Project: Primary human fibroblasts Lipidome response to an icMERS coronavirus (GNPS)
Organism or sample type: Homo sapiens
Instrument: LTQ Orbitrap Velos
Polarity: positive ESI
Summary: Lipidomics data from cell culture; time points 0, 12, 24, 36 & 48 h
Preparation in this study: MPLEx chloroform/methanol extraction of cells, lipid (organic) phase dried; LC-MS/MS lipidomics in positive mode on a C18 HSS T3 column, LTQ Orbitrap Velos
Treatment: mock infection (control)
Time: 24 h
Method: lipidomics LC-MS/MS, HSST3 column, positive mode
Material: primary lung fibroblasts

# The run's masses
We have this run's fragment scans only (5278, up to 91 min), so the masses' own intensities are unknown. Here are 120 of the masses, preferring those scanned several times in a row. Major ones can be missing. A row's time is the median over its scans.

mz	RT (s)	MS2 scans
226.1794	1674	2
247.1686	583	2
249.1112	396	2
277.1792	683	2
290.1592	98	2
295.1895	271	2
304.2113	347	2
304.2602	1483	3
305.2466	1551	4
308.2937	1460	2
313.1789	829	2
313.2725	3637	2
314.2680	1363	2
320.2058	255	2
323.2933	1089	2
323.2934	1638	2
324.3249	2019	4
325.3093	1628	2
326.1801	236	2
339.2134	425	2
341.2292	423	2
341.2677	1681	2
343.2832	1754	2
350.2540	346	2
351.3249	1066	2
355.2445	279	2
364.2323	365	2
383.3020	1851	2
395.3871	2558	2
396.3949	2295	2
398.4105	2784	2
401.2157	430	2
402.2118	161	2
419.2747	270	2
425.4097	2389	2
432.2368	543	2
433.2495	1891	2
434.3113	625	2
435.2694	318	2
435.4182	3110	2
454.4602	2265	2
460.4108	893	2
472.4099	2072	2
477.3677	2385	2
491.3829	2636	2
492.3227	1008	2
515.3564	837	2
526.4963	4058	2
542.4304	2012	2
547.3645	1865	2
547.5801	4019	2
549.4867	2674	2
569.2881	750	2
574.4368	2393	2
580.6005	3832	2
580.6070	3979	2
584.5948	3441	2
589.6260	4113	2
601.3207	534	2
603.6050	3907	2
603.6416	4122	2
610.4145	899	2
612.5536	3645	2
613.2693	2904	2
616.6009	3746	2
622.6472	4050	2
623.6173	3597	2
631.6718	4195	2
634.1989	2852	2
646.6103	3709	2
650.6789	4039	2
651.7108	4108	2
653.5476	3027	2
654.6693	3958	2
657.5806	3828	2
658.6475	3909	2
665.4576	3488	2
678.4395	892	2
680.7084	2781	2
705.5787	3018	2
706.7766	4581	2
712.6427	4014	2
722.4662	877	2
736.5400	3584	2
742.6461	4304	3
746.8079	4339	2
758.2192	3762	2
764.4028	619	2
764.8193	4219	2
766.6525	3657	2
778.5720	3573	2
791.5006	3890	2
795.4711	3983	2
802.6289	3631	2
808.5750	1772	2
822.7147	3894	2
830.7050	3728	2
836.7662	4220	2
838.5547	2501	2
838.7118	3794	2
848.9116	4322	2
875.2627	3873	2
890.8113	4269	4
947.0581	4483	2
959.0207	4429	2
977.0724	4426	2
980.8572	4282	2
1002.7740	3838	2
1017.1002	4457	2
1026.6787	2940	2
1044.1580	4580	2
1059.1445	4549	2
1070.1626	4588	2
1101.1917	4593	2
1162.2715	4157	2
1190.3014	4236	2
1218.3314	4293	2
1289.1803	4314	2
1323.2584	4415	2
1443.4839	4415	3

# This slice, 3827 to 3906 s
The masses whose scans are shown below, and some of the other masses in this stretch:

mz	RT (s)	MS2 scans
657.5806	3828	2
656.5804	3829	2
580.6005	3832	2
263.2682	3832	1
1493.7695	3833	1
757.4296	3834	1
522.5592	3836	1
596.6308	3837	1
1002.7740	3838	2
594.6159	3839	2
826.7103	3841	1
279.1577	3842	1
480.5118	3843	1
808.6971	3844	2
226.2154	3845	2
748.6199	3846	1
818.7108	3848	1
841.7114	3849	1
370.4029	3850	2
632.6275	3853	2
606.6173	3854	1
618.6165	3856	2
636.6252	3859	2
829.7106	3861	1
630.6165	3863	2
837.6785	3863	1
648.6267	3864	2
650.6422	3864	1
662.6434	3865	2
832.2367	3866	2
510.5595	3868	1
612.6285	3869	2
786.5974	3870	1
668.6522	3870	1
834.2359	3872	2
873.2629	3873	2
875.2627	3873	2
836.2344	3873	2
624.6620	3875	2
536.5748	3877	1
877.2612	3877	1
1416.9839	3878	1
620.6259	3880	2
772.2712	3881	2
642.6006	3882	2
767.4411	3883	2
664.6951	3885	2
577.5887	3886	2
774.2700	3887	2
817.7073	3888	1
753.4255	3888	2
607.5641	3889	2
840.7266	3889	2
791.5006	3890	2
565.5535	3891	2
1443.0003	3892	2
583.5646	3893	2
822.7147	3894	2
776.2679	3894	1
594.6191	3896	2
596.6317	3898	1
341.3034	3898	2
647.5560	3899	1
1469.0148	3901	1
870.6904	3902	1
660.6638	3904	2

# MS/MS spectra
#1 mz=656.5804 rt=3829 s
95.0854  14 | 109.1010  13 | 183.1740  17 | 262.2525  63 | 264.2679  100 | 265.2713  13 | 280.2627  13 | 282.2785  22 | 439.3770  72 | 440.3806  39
Composition C39H78NO6+; not identified further. Confidence 1.00. Likely class: Glycerolipids.
Annotated peaks: m/z 439.3770 C27H51O4+; m/z 282.2785 C18H36NO+; m/z 280.2627 C18H34NO+; m/z 264.2679 C18H34N+; m/z 262.2525 C18H32N+; m/z 183.1740 C12H23O+; m/z 109.1010 C8H13+; m/z 95.0854 C7H11+

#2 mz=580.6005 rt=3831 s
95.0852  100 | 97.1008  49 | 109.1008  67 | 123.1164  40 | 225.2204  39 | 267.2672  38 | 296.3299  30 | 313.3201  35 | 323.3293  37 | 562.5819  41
Best ion formula, uncertain: C38H78NO2+. A better scan would help confirm this. Confidence 0.71.
Annotated peaks: m/z 323.3293 C22H43O+; m/z 296.3299 C20H42N+; m/z 267.2672 C18H35O+; m/z 225.2204 C15H29O+; m/z 123.1164 C9H15+; m/z 109.1008 C8H13+; m/z 97.1008 C7H13+; m/z 95.0852 C7H11+

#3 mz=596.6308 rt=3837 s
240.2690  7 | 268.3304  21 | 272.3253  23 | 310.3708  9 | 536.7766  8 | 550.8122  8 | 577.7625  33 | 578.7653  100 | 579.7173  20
Best ion formula, uncertain: C39H82NO2+.

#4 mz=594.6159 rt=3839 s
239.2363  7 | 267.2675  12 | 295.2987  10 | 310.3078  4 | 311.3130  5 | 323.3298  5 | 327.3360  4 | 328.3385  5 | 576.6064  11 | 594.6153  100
Best ion formula, uncertain: C39H80NO2+. This ion alone may not settle the call. Confidence 0.64.
Annotated peaks: m/z 594.6153 C39H80NO2+ precursor; m/z 576.6064 C39H78NO+ (H2O lost); m/z 323.3298 C22H43O+; m/z 295.2987 C20H39O+; m/z 267.2675 C18H35O+; m/z 239.2363 C16H31O+

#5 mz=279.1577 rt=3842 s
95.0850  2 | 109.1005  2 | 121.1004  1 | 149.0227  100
Tentatively Dibutyl phthalate, CCCCOC(=O)c1ccccc1C(=O)OCCCC or a related isomer (C16H22O4, [M+H]+). Confidence 0.52. Likely class: Benzene and substituted derivatives.
Annotated peaks: m/z 149.0227 C8H5O3+ (C8H18O lost)

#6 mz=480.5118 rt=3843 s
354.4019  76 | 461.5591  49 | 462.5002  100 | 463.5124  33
Composition C32H66NO+; not identified further. Confidence 0.97.
Annotated peaks: m/z 462.5002 C32H64N+ (H2O lost)

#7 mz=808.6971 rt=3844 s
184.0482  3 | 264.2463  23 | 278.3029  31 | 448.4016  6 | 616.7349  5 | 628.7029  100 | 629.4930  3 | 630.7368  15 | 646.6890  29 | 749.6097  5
Composition C49H94NO7+; not identified further. A better scan would help confirm this.

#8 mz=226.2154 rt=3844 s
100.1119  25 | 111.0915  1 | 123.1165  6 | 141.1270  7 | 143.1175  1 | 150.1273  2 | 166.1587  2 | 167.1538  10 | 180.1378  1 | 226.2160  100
Best ion formula, uncertain: C14H28NO+. A better scan would help confirm this. Confidence 0.77.
Annotated peaks: m/z 226.2160 C14H28NO+ precursor; m/z 166.1587 C11H20N+ (C3H8O lost); m/z 141.1270 C9H17O+ (C5H11N lost); m/z 123.1165 C9H15+ (C5H13NO lost); m/z 100.1119 C6H14N+ (C8H14O lost)

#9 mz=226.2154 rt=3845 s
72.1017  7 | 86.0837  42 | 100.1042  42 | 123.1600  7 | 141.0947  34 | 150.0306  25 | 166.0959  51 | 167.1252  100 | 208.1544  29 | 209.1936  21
Best ion formula, uncertain: C14H28NO+. A better scan would help confirm this. Much of the strong signal is not assigned to this ion.

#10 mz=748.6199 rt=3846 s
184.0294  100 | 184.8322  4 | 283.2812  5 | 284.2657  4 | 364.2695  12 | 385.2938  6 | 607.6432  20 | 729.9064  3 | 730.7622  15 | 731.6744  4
Best ion formula, uncertain: C42H87NO7P+. A better scan would help confirm this.

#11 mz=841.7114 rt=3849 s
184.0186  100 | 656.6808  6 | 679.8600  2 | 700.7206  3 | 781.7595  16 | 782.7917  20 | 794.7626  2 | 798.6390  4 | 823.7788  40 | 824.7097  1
Composition C49H98N2O6P+; not identified further. A better scan would help confirm this.

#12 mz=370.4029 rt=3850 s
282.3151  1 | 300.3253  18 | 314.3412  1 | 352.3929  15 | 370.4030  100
Composition C24H52NO+; not identified further. Confidence 0.98.
Annotated peaks: m/z 370.4030 C24H52NO+ precursor; m/z 352.3929 C24H50N+ (H2O lost); m/z 314.3412 C20H44NO+ (C4H8 lost); m/z 300.3253 C19H42NO+ (C5H10 lost); m/z 282.3151 C19H40N+ (C5H12O lost)

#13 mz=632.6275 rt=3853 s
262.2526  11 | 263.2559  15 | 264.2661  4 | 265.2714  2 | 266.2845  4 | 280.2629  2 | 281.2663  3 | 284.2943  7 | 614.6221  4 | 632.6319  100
Unassigned.

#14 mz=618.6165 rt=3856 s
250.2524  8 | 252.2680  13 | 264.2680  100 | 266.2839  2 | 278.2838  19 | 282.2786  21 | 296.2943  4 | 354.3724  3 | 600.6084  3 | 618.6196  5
Lipid: Cer 18:1;O2/23:0 (C41H81NO3, [M+H-H2O]+).
Annotated peaks: m/z 618.6196 C41H80NO2+ precursor; m/z 282.2786 C18H36NO+; m/z 278.2838 C19H36N+; m/z 264.2680 C18H34N+; m/z 252.2680 C17H34N+; m/z 250.2524 C17H32N+

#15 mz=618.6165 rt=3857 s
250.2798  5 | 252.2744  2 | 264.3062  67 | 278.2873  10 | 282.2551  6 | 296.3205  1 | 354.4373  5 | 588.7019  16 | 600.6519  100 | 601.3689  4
Composition C41H80NO2+; not identified further. A better scan would help confirm this. Much of the strong signal is not assigned to this ion.

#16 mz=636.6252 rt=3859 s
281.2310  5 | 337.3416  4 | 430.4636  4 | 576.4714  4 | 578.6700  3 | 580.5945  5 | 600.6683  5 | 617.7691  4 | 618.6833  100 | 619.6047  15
Best ion formula, uncertain: C41H82NO3+.

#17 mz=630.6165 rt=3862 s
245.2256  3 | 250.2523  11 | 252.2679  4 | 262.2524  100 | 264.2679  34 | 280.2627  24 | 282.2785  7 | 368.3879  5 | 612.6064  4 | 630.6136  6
ceramide; Cer 42:2;O2; C42H81NO3; [M+H-H2O]+.
Annotated peaks: m/z 630.6136 C42H80NO2+ precursor; m/z 368.3879 C24H50NO+; m/z 282.2785 C18H36NO+; m/z 280.2627 C18H34NO+; m/z 264.2679 C18H34N+; m/z 262.2524 C18H32N+; m/z 250.2523 C17H32N+

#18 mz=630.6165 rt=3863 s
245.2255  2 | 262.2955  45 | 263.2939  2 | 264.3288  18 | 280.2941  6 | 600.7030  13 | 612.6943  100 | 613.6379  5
Composition C42H80NO2+; not identified further. A better scan would help confirm this. Much of the strong signal is not assigned to this ion.

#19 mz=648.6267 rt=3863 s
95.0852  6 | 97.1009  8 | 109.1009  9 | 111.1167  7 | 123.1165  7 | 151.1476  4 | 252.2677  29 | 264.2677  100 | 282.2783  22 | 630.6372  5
[M+H]+ of Cer 18:1;O2/24:1, C42H81NO3 (rule-based lipid annotation).
Annotated peaks: m/z 282.2783 C18H36NO+; m/z 264.2677 C18H34N+; m/z 252.2677 C17H34N+; m/z 123.1165 C9H15+; m/z 111.1167 C8H15+; m/z 109.1009 C8H13+; m/z 97.1009 C7H13+; m/z 95.0852 C7H11+

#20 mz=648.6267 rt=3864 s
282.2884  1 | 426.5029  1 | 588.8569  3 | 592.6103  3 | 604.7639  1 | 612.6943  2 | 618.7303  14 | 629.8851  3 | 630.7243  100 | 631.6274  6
Best ion formula, uncertain: C42H82NO3+. This ion alone may not settle the call. Much of the strong signal is not assigned to this ion.

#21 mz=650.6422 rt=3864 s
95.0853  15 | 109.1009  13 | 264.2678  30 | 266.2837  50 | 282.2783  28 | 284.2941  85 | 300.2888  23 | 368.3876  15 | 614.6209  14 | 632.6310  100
ceramide; Cer 18:1;O2/24:0; C42H83NO3; [M+H]+.
Annotated peaks: m/z 632.6310 C42H82NO2+ (H2O lost); m/z 614.6209 C42H80NO+ (2 H2O lost); m/z 368.3876 C24H50NO+; m/z 300.2888 C18H38NO2+; m/z 284.2941 C18H38NO+; m/z 282.2783 C18H36NO+; m/z 266.2837 C18H36N+; m/z 264.2678 C18H34N+; m/z 109.1009 C8H13+; m/z 95.0853 C7H11+

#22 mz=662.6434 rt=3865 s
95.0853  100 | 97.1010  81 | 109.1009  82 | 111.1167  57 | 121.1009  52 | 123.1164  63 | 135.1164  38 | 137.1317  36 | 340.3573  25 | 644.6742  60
[M+H]+ of Cer 43:2;O2, C43H83NO3. Confidence 0.92.
Annotated peaks: m/z 340.3573 C22H46NO+; m/z 137.1317 C10H17+; m/z 135.1164 C10H15+; m/z 123.1164 C9H15+; m/z 121.1009 C9H13+; m/z 111.1167 C8H15+; m/z 109.1009 C8H13+; m/z 97.1010 C7H13+; m/z 95.0853 C7H11+

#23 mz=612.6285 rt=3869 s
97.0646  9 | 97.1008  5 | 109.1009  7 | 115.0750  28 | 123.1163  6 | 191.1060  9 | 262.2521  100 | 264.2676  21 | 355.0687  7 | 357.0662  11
Small ions: 123.1163 C9H15+, 109.1009 C8H13+, 97.1008 C7H13+, 97.0646 C6H9O+. Candidate ion formulas, none certain: C39H82NO3+, score 0.28.

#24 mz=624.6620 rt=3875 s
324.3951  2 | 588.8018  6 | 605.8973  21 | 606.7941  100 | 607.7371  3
Reads as inorganic or metal-containing ion. A better scan would help confirm this. Confidence 0.78.

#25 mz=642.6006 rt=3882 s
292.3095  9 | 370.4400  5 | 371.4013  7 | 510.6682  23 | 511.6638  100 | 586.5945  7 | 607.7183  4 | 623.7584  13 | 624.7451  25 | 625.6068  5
Best ion formula, uncertain: C39H80NO5+. Much of the strong signal is not assigned to this ion.

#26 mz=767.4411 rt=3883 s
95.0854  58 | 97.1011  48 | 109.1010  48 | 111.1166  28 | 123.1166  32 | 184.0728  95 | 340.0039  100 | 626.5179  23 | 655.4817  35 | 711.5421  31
Small ions: 123.1166 C9H15+, 111.1166 C8H15+, 109.1010 C8H13+, 97.1011 C7H13+, 95.0854 C7H11+.

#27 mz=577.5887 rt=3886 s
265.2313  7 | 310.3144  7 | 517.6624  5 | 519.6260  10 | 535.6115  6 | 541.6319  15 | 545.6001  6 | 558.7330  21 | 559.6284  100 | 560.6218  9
Best ion formula, uncertain: C39H77O2+. A better scan would help confirm this.

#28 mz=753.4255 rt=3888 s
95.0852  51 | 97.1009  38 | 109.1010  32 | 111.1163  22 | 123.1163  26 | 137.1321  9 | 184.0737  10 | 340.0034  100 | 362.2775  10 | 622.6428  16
Small ions: 137.1321 C10H17+, 123.1163 C9H15+, 111.1163 C8H15+, 109.1010 C8H13+, 97.1009 C7H13+, 95.0852 C7H11+.

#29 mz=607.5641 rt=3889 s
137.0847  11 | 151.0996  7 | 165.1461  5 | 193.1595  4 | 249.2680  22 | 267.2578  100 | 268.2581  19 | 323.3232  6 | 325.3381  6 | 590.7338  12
Composition C39H75O4+; not identified further. A better scan would help confirm this.

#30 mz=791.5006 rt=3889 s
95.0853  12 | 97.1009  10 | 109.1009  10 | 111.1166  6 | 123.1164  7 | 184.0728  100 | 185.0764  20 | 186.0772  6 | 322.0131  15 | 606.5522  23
Small ions: 123.1164 C9H15+, 111.1166 C8H15+, 109.1009 C8H13+, 97.1009 C7H13+, 95.0853 C7H11+.

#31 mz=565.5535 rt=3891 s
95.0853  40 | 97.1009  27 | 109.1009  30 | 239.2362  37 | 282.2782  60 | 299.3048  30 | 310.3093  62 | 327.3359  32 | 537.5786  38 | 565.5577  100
Small ions: 109.1009 C8H13+, 97.1009 C7H13+, 95.0853 C7H11+.

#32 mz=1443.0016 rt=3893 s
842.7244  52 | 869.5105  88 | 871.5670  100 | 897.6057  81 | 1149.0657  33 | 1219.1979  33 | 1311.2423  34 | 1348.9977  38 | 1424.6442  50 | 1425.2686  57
Best ion formula, uncertain: C79H146NO17P2+. Much of the strong signal is not assigned to this ion.

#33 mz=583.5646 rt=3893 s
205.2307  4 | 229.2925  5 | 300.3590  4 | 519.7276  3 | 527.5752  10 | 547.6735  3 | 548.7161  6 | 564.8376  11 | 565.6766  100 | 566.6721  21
Reads as inorganic or metal-containing ion. Confidence 0.65.

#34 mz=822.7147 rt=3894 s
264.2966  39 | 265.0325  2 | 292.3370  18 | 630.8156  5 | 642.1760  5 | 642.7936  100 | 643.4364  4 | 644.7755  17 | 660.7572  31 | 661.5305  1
Composition C50H96NO7+; not identified further. A better scan would help confirm this. Much of the strong signal is not assigned to this ion.

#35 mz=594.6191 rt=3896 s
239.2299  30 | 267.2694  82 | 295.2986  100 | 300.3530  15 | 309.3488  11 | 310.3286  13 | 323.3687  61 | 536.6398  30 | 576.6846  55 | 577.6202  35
Best ion formula, uncertain: C39H80NO2+. A better scan would help confirm this.

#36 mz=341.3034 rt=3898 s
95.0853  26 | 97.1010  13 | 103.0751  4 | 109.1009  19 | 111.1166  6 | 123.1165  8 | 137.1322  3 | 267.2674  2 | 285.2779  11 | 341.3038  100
Likely the lipid MG 18:0 (C21H42O4, [M+H-H2O]+). Confidence 0.82.
Annotated peaks: m/z 341.3038 C21H41O3+ precursor; m/z 285.2779 C18H37O2+ (C3H4O lost); m/z 267.2674 C18H35O+ (C3H6O2 lost); m/z 137.1322 C10H17+; m/z 123.1165 C9H15+; m/z 111.1166 C8H15+; m/z 109.1009 C8H13+; m/z 103.0751 C5H11O2+; m/z 97.1010 C7H13+; m/z 95.0853 C7H11+

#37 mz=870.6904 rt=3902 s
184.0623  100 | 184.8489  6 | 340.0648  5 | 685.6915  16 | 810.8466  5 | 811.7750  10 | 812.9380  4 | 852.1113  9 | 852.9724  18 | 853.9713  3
Best ion formula, uncertain: C50H97NO8P+. Much of the strong signal is not assigned to this ion.

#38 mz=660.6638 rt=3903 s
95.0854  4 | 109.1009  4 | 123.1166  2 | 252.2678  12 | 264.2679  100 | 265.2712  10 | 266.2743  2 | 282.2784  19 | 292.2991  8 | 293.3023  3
Cer 18:1;O2/26:0, C44H87NO3, [M+H-H2O]+; ceramide by its class-specific fragments.
Annotated peaks: m/z 292.2991 C20H38N+; m/z 282.2784 C18H36NO+; m/z 264.2679 C18H34N+; m/z 252.2678 C17H34N+; m/z 95.0854 C7H11+

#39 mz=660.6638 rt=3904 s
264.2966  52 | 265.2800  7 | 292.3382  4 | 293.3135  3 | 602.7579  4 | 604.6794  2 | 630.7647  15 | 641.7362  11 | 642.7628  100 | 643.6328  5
Composition C44H86NO2+; not identified further. A better scan would help confirm this. Much of the strong signal is not assigned to this ion.

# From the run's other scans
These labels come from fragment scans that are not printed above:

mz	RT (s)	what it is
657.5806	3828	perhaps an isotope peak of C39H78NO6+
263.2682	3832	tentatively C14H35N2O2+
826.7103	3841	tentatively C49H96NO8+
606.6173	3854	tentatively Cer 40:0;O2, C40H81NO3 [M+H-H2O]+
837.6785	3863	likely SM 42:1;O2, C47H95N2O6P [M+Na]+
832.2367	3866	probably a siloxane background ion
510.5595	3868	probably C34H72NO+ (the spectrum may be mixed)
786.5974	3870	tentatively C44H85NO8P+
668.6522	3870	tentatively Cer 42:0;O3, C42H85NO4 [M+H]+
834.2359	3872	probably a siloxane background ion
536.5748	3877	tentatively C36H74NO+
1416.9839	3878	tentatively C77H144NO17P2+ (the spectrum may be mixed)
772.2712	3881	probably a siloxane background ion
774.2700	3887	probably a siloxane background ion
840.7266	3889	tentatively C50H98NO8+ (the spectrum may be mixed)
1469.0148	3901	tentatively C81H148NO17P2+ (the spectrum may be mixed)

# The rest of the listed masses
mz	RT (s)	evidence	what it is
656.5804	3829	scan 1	C39H78NO6+
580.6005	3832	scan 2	tentatively C38H78NO2+
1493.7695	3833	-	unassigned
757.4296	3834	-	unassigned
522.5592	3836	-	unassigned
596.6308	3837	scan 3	tentatively C39H82NO2+
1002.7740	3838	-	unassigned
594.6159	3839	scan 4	tentatively C39H80NO2+
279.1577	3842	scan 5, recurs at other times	tentatively Dibutyl phthalate or an isomer, C16H22O4 [M+H]+, usually a lab contaminant (perhaps background, or a peak's tail)
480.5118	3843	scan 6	C32H66NO+
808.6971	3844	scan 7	probably C49H94NO7+
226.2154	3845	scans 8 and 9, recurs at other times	tentatively C14H28NO+ (perhaps background, or a peak's tail)
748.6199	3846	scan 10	tentatively C42H87NO7P+
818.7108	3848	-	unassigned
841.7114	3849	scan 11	probably C49H98N2O6P+
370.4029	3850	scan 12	C24H52NO+
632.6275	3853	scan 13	unassigned
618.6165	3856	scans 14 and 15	Cer 18:1;O2/23:0, C41H81NO3 [M+H-H2O]+
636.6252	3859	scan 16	tentatively C41H82NO3+
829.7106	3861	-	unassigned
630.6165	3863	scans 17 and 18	Cer 42:2;O2, C42H81NO3 [M+H-H2O]+
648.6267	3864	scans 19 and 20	Cer 18:1;O2/24:1, C42H81NO3 [M+H]+
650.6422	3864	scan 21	Cer 18:1;O2/24:0, C42H83NO3 [M+H]+
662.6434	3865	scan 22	Cer 43:2;O2, C43H83NO3 [M+H]+
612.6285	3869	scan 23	unassigned
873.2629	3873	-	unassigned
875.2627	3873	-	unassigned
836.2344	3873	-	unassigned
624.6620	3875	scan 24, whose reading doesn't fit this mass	unassigned
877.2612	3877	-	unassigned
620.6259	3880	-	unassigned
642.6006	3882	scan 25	tentatively C39H80NO5+ (the spectrum may be mixed)
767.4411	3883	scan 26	unassigned
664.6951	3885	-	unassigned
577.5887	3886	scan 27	tentatively C39H77O2+
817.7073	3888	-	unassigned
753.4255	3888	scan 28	unassigned
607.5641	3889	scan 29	probably C39H75O4+
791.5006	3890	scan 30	unassigned
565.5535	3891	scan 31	unassigned
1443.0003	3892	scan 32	tentatively C79H146NO17P2+ (the spectrum may be mixed)
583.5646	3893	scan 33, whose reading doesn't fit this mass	unassigned
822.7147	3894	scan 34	probably C50H96NO7+ (the spectrum may be mixed)
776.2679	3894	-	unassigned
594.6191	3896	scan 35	tentatively C39H80NO2+
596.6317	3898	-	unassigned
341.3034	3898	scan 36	likely MG 18:0, C21H42O4 [M+H-H2O]+
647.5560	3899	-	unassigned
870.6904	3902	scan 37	tentatively C50H97NO8P+ (the spectrum may be mixed)
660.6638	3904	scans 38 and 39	Cer 18:1;O2/26:0, C44H87NO3 [M+H-H2O]+